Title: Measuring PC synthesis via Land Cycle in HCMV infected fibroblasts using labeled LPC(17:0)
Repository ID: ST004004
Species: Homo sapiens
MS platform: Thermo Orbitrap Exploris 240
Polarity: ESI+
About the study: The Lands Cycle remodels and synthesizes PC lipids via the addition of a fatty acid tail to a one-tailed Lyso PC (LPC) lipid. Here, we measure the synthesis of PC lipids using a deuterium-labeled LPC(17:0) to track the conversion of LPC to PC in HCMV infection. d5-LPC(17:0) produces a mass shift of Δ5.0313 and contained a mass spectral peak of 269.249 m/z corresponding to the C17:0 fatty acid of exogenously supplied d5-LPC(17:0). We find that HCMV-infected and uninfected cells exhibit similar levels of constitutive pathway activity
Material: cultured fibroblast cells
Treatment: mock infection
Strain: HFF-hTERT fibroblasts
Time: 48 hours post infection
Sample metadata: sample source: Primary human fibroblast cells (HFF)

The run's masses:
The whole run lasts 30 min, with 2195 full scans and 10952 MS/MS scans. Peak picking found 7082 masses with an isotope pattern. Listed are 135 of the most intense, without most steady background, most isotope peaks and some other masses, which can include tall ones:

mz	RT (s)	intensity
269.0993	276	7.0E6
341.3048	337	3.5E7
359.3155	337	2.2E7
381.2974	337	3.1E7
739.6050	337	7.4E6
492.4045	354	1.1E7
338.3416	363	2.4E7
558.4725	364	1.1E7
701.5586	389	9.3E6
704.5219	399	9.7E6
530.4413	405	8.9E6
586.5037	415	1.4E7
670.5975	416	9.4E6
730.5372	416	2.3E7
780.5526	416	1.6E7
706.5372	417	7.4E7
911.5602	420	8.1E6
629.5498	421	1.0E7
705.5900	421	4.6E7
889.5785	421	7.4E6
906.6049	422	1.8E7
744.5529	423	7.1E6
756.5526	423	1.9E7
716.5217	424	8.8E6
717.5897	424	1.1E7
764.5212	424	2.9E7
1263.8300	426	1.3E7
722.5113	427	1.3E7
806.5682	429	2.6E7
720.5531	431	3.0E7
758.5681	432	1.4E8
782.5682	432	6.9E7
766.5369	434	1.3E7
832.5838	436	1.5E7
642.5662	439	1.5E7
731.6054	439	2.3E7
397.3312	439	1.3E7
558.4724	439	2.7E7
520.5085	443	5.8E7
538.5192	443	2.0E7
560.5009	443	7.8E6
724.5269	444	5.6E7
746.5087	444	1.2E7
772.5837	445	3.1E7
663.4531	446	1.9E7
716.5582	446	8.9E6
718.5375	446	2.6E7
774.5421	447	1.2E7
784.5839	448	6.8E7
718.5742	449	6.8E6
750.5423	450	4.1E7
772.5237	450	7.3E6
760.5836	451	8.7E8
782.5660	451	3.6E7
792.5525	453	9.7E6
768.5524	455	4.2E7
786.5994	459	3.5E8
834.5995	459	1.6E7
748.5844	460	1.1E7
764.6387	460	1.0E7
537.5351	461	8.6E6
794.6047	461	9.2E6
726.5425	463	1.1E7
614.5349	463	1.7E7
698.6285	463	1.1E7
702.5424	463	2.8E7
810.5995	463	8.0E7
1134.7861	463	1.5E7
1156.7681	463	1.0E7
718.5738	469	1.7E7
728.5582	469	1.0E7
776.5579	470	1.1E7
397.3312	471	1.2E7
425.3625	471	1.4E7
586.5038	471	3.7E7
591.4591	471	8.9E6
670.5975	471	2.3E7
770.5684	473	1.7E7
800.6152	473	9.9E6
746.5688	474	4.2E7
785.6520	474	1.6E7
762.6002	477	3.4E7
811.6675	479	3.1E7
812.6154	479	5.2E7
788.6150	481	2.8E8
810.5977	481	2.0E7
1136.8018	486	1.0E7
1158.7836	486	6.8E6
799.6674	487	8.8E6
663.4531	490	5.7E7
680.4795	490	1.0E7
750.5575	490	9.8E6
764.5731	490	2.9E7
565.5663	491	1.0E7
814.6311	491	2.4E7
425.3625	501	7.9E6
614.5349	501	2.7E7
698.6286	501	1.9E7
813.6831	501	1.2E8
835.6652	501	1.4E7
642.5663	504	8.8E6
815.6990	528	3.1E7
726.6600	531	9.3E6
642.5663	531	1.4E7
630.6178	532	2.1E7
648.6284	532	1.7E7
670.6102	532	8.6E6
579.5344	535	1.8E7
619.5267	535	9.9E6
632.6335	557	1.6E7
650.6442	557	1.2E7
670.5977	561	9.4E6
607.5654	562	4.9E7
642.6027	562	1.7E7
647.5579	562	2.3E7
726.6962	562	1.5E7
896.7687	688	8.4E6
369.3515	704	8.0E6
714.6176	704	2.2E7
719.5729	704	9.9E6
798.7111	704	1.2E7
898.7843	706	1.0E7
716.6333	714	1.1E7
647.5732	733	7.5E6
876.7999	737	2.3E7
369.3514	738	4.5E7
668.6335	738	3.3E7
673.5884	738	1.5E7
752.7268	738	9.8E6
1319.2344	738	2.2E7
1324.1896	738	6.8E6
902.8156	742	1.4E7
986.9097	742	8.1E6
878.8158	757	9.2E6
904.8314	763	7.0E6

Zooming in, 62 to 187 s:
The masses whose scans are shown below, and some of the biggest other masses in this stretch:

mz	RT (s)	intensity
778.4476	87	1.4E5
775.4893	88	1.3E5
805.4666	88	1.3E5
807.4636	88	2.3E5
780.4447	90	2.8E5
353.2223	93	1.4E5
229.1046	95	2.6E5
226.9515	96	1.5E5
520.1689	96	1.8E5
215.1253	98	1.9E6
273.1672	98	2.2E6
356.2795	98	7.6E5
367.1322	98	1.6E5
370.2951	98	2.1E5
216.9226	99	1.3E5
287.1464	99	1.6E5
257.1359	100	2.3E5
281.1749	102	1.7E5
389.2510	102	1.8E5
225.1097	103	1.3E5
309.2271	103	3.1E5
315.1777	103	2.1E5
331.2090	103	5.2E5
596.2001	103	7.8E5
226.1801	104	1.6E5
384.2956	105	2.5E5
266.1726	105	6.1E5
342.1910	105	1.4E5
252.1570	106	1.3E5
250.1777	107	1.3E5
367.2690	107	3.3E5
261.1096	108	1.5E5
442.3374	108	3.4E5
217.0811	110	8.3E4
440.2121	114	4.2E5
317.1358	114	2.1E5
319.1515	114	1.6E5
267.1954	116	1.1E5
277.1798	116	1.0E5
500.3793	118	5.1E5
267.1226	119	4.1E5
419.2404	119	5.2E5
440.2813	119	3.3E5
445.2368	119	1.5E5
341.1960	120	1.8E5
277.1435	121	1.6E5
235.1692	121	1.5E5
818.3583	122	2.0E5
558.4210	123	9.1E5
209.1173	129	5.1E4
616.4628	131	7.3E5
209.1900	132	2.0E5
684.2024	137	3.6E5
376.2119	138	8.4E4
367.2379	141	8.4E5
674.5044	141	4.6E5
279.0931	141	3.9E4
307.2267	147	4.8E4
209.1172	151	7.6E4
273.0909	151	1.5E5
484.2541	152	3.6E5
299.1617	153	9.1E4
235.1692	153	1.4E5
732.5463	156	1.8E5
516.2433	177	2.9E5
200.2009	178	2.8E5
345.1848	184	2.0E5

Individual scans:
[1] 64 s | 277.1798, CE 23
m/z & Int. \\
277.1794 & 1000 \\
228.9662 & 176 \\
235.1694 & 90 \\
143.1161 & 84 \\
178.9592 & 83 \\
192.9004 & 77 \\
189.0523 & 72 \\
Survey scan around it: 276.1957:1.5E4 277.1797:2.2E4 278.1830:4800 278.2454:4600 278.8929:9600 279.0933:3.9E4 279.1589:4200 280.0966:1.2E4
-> Ion formula probably C17H25O3+. This scan alone may not settle the call.

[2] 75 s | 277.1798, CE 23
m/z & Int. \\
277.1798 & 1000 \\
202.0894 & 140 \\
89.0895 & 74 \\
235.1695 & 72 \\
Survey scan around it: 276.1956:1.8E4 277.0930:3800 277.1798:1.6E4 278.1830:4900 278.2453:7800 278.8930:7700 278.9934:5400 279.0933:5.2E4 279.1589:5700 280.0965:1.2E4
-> Ion formula probably C17H25O3+. This scan alone may not settle the call.

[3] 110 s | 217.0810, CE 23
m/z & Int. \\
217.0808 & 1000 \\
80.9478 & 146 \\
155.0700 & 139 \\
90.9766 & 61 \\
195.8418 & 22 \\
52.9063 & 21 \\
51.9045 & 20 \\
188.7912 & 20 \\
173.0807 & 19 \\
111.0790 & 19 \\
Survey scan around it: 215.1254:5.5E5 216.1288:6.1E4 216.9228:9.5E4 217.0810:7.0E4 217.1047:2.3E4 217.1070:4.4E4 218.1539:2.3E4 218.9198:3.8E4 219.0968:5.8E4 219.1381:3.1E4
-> No confident formula. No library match. The spectrum may be mixed.

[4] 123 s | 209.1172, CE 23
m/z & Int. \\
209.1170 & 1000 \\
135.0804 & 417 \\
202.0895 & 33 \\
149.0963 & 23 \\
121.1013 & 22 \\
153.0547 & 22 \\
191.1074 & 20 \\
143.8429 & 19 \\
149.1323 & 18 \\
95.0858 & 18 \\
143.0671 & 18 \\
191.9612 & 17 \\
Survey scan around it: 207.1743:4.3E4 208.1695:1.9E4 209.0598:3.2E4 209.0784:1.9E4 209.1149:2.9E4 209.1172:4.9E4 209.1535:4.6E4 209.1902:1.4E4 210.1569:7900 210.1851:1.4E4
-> The ion is C12H17O3+. Estimated probability 0.98.
Peak assignments: 95.0858 = C7H11+; 121.1013 = C9H13+ (loss of C3H4O3); 135.0804 = C9H11O+ (loss of C3H6O2); 149.0963 = C10H13O+ (loss of C2H4O2); 153.0547 = C8H9O3+ (loss of C4H8); 191.1074 = C12H15O2+ (loss of H2O); 209.1170 = C12H17O3+ precursor

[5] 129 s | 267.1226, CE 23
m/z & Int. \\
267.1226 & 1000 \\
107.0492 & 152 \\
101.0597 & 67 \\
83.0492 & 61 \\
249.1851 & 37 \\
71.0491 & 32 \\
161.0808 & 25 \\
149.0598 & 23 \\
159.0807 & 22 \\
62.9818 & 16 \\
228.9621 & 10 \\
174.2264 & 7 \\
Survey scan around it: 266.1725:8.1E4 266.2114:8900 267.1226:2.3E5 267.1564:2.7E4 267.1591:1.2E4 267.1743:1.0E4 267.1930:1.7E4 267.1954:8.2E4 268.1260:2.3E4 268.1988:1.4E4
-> The ion is C14H19O5+. Estimated probability 1.00.
Peak assignments: 71.0491 = C4H7O+; 83.0492 = C5H7O+; 101.0597 = C5H9O2+; 107.0492 = C7H7O+; 149.0598 = C9H9O2+; 159.0807 = C11H11O+; 161.0808 = C7H13O4+; 267.1226 = C14H19O5+ precursor

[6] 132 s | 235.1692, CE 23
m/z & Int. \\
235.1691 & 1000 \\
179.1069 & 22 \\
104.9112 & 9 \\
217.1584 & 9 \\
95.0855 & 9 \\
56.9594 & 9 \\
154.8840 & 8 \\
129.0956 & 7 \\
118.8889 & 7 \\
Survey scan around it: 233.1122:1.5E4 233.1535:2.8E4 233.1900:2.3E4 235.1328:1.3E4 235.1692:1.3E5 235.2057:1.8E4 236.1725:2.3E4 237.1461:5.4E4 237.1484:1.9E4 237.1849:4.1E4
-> The ion is C15H23O2+. Estimated probability 0.92.
Chance of each structure for C15H22O2 [M+H]+: 20% Petasol, C=C(C)C1CC2(C)C(=CC1=O)CCC(O)C2C; 3% methyl 4-(2,3-dimethylpentan-2-yl)benzoate, CCC(C)C(C)(C)c1ccc(C(=O)OC)cc1; 77% something else
Peak assignments: 95.0855 = C7H11+; 179.1069 = C11H15O2+ (loss of C4H8); 217.1584 = C15H21O+ (loss of H2O); 235.1691 = C15H23O2+ precursor

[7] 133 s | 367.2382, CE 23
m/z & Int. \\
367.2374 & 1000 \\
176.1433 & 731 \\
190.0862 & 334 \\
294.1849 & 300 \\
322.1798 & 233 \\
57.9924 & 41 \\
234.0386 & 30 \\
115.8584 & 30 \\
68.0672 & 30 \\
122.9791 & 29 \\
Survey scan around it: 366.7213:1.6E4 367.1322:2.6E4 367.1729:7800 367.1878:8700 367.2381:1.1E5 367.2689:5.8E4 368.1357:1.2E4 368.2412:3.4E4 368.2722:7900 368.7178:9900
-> Best structure, with high confidence: 2-Benzyl-2-dimethylamino-1-(4-morpholinophenyl)-1-butanone, CCC(Cc1ccccc1)(C(=O)c1ccc(N2CCOCC2)cc1)N(C)C (C23H30N2O2, [M+H]+). Estimated probability 0.93.
Chance of each structure for C23H30N2O2 [M+H]+: 93% 2-Benzyl-2-dimethylamino-1-(4-morpholinophenyl)-1-butanone, CCC(Cc1ccccc1)(C(=O)c1ccc(N2CCOCC2)cc1)N(C)C; 7% something else
Peak assignments: 57.9924 = CNO2+; 176.1433 = C12H18N+ (piece *C(CC)(Cc1ccccc1)N(C)C); 190.0862 = C11H12NO2+ (piece *C(=O)c1ccc(N2CCOCC2)cc1); 294.1849 = C20H24NO+ (loss of C3H7NO); 322.1798 = C21H24NO2+ (loss of C2H7N); 367.2374 = C23H31N2O2+ precursor

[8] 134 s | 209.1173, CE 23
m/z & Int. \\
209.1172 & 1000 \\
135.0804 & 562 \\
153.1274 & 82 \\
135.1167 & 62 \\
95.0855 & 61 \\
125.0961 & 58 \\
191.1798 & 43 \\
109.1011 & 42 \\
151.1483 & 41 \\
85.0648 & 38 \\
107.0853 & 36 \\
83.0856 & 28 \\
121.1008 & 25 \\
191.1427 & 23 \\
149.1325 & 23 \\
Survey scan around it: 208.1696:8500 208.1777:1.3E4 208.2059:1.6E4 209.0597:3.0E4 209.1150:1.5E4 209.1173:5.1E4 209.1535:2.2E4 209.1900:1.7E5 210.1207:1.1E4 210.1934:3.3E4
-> The ion is C12H17O3+. Estimated probability 0.99.
Peak assignments: 83.0856 = C6H11+; 85.0648 = C5H9O+; 95.0855 = C7H11+; 107.0853 = C8H11+; 109.1011 = C8H13+; 121.1008 = C9H13+ (loss of C3H4O3); 125.0961 = C8H13O+ (loss of C4H4O2); 135.0804 = C9H11O+ (loss of C3H6O2); 135.1167 = C10H15+ (loss of C2H2O3); 153.1274 = C10H17O+ (loss of C2O2); 209.1172 = C12H17O3+ precursor

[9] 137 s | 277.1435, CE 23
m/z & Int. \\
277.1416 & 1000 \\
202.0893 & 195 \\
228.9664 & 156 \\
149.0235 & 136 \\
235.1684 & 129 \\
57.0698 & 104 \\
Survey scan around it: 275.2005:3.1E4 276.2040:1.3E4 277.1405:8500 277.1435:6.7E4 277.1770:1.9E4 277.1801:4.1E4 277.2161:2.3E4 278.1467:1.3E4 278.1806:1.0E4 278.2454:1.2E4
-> Ion formula probably C16H21O4+. The call may need more than this one scan. The spectrum may be mixed.

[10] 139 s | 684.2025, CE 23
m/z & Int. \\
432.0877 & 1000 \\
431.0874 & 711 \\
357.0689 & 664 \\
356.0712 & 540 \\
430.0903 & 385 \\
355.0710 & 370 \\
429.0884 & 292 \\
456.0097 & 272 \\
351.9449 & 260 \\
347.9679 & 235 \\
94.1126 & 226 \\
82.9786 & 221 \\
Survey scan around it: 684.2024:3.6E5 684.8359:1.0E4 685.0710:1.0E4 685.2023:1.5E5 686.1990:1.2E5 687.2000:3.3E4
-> Reads as siloxane background ion. This scan alone may not settle the call. Estimated probability 0.93.

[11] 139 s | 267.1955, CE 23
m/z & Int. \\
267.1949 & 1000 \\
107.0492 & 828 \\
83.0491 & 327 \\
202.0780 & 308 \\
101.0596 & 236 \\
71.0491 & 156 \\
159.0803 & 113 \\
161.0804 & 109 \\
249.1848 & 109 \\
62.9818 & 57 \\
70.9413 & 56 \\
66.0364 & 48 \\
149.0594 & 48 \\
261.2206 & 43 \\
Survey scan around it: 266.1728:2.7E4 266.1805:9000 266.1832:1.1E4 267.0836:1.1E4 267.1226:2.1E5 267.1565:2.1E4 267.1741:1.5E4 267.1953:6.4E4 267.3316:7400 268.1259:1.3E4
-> Ion formula probably C16H27O3+. Estimated probability 0.85. The spectrum may be mixed.
Peak assignments: 71.0491 = C4H7O+; 83.0491 = C5H7O+; 101.0596 = C5H9O2+; 107.0492 = C7H7O+; 249.1848 = C16H25O2+ (loss of H2O); 267.1949 = C16H27O3+ precursor

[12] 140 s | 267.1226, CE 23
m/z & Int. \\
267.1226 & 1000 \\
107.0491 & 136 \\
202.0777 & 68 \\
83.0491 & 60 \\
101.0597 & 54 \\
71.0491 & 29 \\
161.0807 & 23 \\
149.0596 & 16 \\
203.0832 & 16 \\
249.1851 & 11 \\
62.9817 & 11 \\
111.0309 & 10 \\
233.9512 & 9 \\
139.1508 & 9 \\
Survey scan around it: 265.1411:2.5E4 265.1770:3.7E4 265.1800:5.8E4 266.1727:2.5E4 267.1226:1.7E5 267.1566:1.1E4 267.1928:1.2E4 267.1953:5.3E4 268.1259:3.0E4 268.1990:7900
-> Ion C14H19O5+, likely [M+H]+ of C14H18O5; structure open. Estimated probability 0.77.
Chance of each structure for C14H18O5 [M+H]+: 9% COC1CC(O)C2OC(c3ccccc3)OCC2O1; 8% Methyl 4,6-O-benzylidene-3-deoxy-a-glucopyranoside, COC1OC2COC(c3ccccc3)OC2CC1O; 5% CC1OC2COC(c3ccccc3)OC2C(O)C1O; 4% O=C(CCc1ccc(O)cc1)OCC1(CO)COC1 (in silico); 3% [5-(hydroxymethyl)-2-phenyl-1,3-dioxan-5-yl]methyl acetate, CC(=O)OCC1(CO)COC(c2ccccc2)OC1 (in silico); 71% something else
Peak assignments: 71.0491 = C4H7O+; 83.0491 = C5H7O+; 101.0597 = C5H9O2+; 107.0491 = C7H7O+; 149.0596 = C9H9O2+; 161.0807 = C7H13O4+; 267.1226 = C14H19O5+ precursor

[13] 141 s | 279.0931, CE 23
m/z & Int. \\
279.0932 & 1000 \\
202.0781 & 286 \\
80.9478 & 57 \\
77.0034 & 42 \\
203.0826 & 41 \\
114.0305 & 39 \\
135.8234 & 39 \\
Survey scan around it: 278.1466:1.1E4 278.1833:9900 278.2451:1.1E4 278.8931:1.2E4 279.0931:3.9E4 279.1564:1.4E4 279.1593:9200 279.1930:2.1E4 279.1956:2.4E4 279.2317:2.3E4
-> Tentative formulas, best first: C19H16Cl+ 0.12. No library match. The spectrum may be mixed.

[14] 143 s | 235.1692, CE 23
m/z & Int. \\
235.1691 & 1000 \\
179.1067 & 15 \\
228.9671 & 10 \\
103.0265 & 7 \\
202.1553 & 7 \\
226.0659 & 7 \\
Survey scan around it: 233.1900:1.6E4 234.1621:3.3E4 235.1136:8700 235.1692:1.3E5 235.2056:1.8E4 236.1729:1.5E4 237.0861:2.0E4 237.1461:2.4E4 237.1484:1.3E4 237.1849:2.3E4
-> Ion formula probably C15H23O2+.

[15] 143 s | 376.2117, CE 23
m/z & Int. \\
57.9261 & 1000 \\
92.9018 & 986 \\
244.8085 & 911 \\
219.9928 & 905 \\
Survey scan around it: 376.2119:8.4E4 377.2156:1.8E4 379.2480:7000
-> Ion formula probably C21H30NO5+. Much of the strong signal is not assigned to this ion.

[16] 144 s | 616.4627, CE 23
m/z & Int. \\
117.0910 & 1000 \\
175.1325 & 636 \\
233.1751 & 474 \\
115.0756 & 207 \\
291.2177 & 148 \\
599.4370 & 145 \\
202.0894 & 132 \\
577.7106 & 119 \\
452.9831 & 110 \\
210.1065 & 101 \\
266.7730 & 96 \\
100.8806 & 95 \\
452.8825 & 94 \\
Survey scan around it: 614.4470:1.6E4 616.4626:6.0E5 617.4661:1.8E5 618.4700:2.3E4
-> [M+NH4]+ of C30H62O11: PPG (10), CC(O)COC(C)COC(C)COC(C)COC(C)COC(C)COC(C)COC(C)COC(C)COC(C)CO, or an isomer much like it. Estimated probability 0.90. Class: Organooxygen compounds.
Chance of each structure for C30H62O11 [M+NH4]+: 46% PPG (10), CC(O)COC(C)COC(C)COC(C)COC(C)COC(C)COC(C)COC(C)COC(C)COC(C)CO; 10% CC(O)COC(C)COC(C)COC(C)COC(C)COCC(C)OCC(C)OCC(C)OCC(C)OCC(C)O; 44% something else
Peak assignments: 115.0756 = C6H11O2+; 117.0910 = C6H13O2+; 175.1325 = C9H19O3+; 233.1751 = C12H25O4+; 599.4370 = C30H63O11+ (loss of NH3)

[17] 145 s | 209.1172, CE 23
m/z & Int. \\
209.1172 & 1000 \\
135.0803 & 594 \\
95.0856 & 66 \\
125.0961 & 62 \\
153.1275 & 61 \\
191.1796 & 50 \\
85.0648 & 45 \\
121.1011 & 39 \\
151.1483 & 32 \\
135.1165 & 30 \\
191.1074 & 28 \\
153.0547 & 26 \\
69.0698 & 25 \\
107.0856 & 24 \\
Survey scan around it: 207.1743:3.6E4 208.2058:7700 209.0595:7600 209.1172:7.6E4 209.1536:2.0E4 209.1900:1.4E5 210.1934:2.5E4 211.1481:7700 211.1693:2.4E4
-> The ion is C12H17O3+. Estimated probability 0.99.
Peak assignments: 69.0698 = C5H9+; 85.0648 = C5H9O+; 95.0856 = C7H11+; 107.0856 = C8H11+; 121.1011 = C9H13+ (loss of C3H4O3); 125.0961 = C8H13O+ (loss of C4H4O2); 135.0803 = C9H11O+ (loss of C3H6O2); 135.1165 = C10H15+ (loss of C2H2O3); 153.0547 = C8H9O3+ (loss of C4H8); 153.1275 = C10H17O+ (loss of C2O2); 191.1074 = C12H15O2+ (loss of H2O); 209.1172 = C12H17O3+ precursor

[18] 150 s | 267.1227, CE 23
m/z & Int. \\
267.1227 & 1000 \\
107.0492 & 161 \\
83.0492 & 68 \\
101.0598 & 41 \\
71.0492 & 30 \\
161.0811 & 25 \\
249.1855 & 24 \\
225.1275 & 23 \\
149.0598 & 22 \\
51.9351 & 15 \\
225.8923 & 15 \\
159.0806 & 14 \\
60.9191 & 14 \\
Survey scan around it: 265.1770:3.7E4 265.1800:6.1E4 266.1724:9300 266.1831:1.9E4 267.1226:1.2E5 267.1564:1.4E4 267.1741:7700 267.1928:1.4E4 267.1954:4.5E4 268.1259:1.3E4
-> The ion is C14H19O5+. Estimated probability 0.99.
Peak assignments: 71.0492 = C4H7O+; 83.0492 = C5H7O+; 101.0598 = C5H9O2+; 107.0492 = C7H7O+; 149.0598 = C9H9O2+; 159.0806 = C11H11O+; 161.0811 = C7H13O4+; 267.1227 = C14H19O5+ precursor

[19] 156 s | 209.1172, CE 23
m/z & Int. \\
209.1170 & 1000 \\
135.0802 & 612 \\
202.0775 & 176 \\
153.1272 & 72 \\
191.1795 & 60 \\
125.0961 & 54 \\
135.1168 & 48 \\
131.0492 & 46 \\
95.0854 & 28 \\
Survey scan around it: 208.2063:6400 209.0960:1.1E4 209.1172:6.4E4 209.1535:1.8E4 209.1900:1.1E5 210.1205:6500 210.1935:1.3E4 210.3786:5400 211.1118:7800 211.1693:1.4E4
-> The ion is C12H17O3+. Estimated probability 0.99.
Peak assignments: 95.0854 = C7H11+; 125.0961 = C8H13O+ (loss of C4H4O2); 131.0492 = C9H7O+; 135.0802 = C9H11O+ (loss of C3H6O2); 135.1168 = C10H15+ (loss of C2H2O3); 153.1272 = C10H17O+ (loss of C2O2); 209.1170 = C12H17O3+ precursor

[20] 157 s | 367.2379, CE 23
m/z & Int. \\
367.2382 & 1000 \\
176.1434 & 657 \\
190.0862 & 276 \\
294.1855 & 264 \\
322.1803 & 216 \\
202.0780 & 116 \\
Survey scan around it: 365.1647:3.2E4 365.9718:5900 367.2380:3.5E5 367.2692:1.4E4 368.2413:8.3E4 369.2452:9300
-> 2-Benzyl-2-dimethylamino-1-(4-morpholinophenyl)-1-butanone, C23H30N2O2, [M+H]+, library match (level 2). SMILES CCC(Cc1ccccc1)(C(=O)c1ccc(N2CCOCC2)cc1)N(C)C.
Peak assignments: 176.1434 = C12H18N+ (piece *C(CC)(Cc1ccccc1)N(C)C); 190.0862 = C11H12NO2+ (piece *C(=O)c1ccc(N2CCOCC2)cc1); 294.1855 = C20H24NO+ (loss of C3H7NO); 322.1803 = C21H24NO2+ (loss of C2H7N); 367.2382 = C23H31N2O2+ precursor

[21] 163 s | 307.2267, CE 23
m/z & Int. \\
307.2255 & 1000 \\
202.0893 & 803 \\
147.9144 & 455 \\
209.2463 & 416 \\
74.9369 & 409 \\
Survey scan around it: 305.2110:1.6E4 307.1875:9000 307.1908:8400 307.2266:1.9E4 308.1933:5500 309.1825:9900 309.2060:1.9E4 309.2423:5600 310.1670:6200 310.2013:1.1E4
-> Ion formula probably C19H31O3+. This ion alone may not settle the call.

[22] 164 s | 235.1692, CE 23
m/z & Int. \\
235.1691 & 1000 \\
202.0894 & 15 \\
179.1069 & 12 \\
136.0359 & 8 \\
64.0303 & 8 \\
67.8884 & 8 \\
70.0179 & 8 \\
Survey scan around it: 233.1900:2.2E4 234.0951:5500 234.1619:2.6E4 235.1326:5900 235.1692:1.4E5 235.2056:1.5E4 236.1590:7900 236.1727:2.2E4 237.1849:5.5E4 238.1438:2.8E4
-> Ion C15H23O2+, likely [M+H]+ of C15H22O2; structure open.

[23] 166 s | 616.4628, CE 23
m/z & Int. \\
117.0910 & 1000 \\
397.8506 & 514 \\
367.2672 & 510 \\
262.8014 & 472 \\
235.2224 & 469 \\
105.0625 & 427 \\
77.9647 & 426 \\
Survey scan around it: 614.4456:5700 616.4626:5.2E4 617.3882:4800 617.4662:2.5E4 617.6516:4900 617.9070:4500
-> The ion is C30H66NO11+. This scan alone may not settle the call. Much of the strong signal is not assigned to this ion.

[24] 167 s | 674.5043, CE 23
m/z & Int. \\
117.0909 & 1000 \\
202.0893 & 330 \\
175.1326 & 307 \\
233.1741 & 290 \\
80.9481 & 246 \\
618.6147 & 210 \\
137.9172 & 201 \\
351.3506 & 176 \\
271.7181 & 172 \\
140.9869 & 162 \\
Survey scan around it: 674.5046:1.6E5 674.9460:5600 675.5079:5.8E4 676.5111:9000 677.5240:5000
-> Likely PPG (11), CC(O)COC(C)COC(C)COC(C)COC(C)COC(C)COC(C)COC(C)COC(C)COC(C)COC(C)CO (C33H68O12, [M+NH4]+). This scan alone may not settle the call. Estimated probability 0.76.
Chance of each structure for C33H68O12 [M+NH4]+: 76% PPG (11), CC(O)COC(C)COC(C)COC(C)COC(C)COC(C)COC(C)COC(C)COC(C)COC(C)COC(C)CO; 24% something else
Peak assignments: 117.0909 = C6H13O2+; 175.1326 = C9H19O3+; 233.1741 = C12H25O4+

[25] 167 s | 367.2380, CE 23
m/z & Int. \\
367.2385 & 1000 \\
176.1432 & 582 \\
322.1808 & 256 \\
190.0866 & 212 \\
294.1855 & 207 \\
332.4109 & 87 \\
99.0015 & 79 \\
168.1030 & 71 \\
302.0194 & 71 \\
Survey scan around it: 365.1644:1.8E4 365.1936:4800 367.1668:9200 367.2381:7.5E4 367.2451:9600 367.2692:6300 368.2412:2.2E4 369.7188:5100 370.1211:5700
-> Best structure, with high confidence: 2-Benzyl-2-dimethylamino-1-(4-morpholinophenyl)-1-butanone, CCC(Cc1ccccc1)(C(=O)c1ccc(N2CCOCC2)cc1)N(C)C (C23H30N2O2, [M+H]+). Estimated probability 0.91. Class: Oxazinanes.
Chance of each structure for C23H30N2O2 [M+H]+: 91% 2-Benzyl-2-dimethylamino-1-(4-morpholinophenyl)-1-butanone, CCC(Cc1ccccc1)(C(=O)c1ccc(N2CCOCC2)cc1)N(C)C; 9% something else
Peak assignments: 176.1432 = C12H18N+ (piece *C(CC)(Cc1ccccc1)N(C)C); 190.0866 = C11H12NO2+ (piece *C(=O)c1ccc(N2CCOCC2)cc1); 294.1855 = C20H24NO+ (loss of C3H7NO); 322.1808 = C21H24NO2+ (loss of C2H7N); 367.2385 = C23H31N2O2+ precursor

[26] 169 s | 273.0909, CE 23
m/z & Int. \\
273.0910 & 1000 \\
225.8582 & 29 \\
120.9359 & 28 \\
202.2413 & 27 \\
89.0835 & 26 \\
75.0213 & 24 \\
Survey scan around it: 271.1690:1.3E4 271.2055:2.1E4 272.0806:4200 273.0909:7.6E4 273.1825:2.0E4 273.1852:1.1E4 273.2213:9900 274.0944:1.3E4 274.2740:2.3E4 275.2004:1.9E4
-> Ion formula probably C19H13O2+. This scan alone may not settle the call.

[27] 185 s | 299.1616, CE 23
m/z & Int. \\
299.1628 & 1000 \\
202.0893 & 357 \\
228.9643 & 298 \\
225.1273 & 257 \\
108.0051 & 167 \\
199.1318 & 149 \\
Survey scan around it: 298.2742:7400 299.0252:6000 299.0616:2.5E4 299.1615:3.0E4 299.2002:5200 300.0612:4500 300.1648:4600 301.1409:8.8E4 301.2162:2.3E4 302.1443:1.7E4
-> The ion is C17H24NaO3+. This ion alone may not settle the call. The spectrum may be mixed.

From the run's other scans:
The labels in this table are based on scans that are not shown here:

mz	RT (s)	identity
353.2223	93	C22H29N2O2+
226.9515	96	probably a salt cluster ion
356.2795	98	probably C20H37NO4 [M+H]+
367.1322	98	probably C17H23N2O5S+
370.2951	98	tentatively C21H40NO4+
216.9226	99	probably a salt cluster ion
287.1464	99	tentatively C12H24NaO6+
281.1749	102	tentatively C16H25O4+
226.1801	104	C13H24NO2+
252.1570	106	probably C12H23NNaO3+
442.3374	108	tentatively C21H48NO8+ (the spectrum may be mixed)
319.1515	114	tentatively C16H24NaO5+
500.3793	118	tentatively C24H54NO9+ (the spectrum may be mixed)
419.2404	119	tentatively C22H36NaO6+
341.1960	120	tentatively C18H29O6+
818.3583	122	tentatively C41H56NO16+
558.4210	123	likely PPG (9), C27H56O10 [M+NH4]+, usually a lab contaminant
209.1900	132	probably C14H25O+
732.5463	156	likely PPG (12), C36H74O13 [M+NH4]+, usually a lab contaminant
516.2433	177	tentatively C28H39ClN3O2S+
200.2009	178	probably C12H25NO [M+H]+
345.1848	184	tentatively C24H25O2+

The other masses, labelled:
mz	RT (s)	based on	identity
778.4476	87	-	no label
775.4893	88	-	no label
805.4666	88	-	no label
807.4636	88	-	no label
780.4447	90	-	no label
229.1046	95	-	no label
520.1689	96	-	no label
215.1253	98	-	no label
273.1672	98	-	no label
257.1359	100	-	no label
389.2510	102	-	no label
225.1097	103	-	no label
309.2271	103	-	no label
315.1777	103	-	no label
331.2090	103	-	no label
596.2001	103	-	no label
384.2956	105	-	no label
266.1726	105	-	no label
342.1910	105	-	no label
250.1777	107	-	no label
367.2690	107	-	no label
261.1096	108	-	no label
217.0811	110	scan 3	no label
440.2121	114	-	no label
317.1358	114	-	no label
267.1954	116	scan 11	tentatively C16H27O3+ (the spectrum may be mixed)
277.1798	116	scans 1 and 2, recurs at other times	tentatively C17H25O3+ (perhaps background, or a peak's tail)
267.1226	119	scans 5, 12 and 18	probably C14H18O5 [M+H]+
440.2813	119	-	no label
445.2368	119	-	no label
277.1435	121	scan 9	tentatively C16H21O4+ (the spectrum may be mixed)
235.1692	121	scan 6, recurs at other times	C15H23O2+ (perhaps background, or a peak's tail)
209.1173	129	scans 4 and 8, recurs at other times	C12H17O3+ (perhaps background, or a peak's tail)
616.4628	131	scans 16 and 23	PPG (10) or an isomer, C30H62O11 [M+NH4]+, usually a lab contaminant
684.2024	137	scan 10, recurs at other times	probably a siloxane background ion (perhaps background, or a peak's tail)
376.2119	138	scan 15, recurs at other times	tentatively C21H30NO5+ (the spectrum may be mixed) (perhaps background, or a peak's tail)
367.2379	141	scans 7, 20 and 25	2-Benzyl-2-dimethylamino-1-(4-morpholinophenyl)-1-butanone, C23H30N2O2 [M+H]+, usually a lab contaminant
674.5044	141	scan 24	likely PPG (11), C33H68O12 [M+NH4]+, usually a lab contaminant
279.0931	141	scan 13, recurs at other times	no label (perhaps background, or a peak's tail)
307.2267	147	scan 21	tentatively C19H31O3+
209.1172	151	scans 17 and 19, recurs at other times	C12H17O3+ (perhaps background, or a peak's tail)
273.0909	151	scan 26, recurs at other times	tentatively C19H13O2+ (perhaps background, or a peak's tail)
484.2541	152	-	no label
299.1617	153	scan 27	probably C17H24NaO3+ (the spectrum may be mixed)
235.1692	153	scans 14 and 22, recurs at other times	probably C15H22O2 [M+H]+ (perhaps background, or a peak's tail)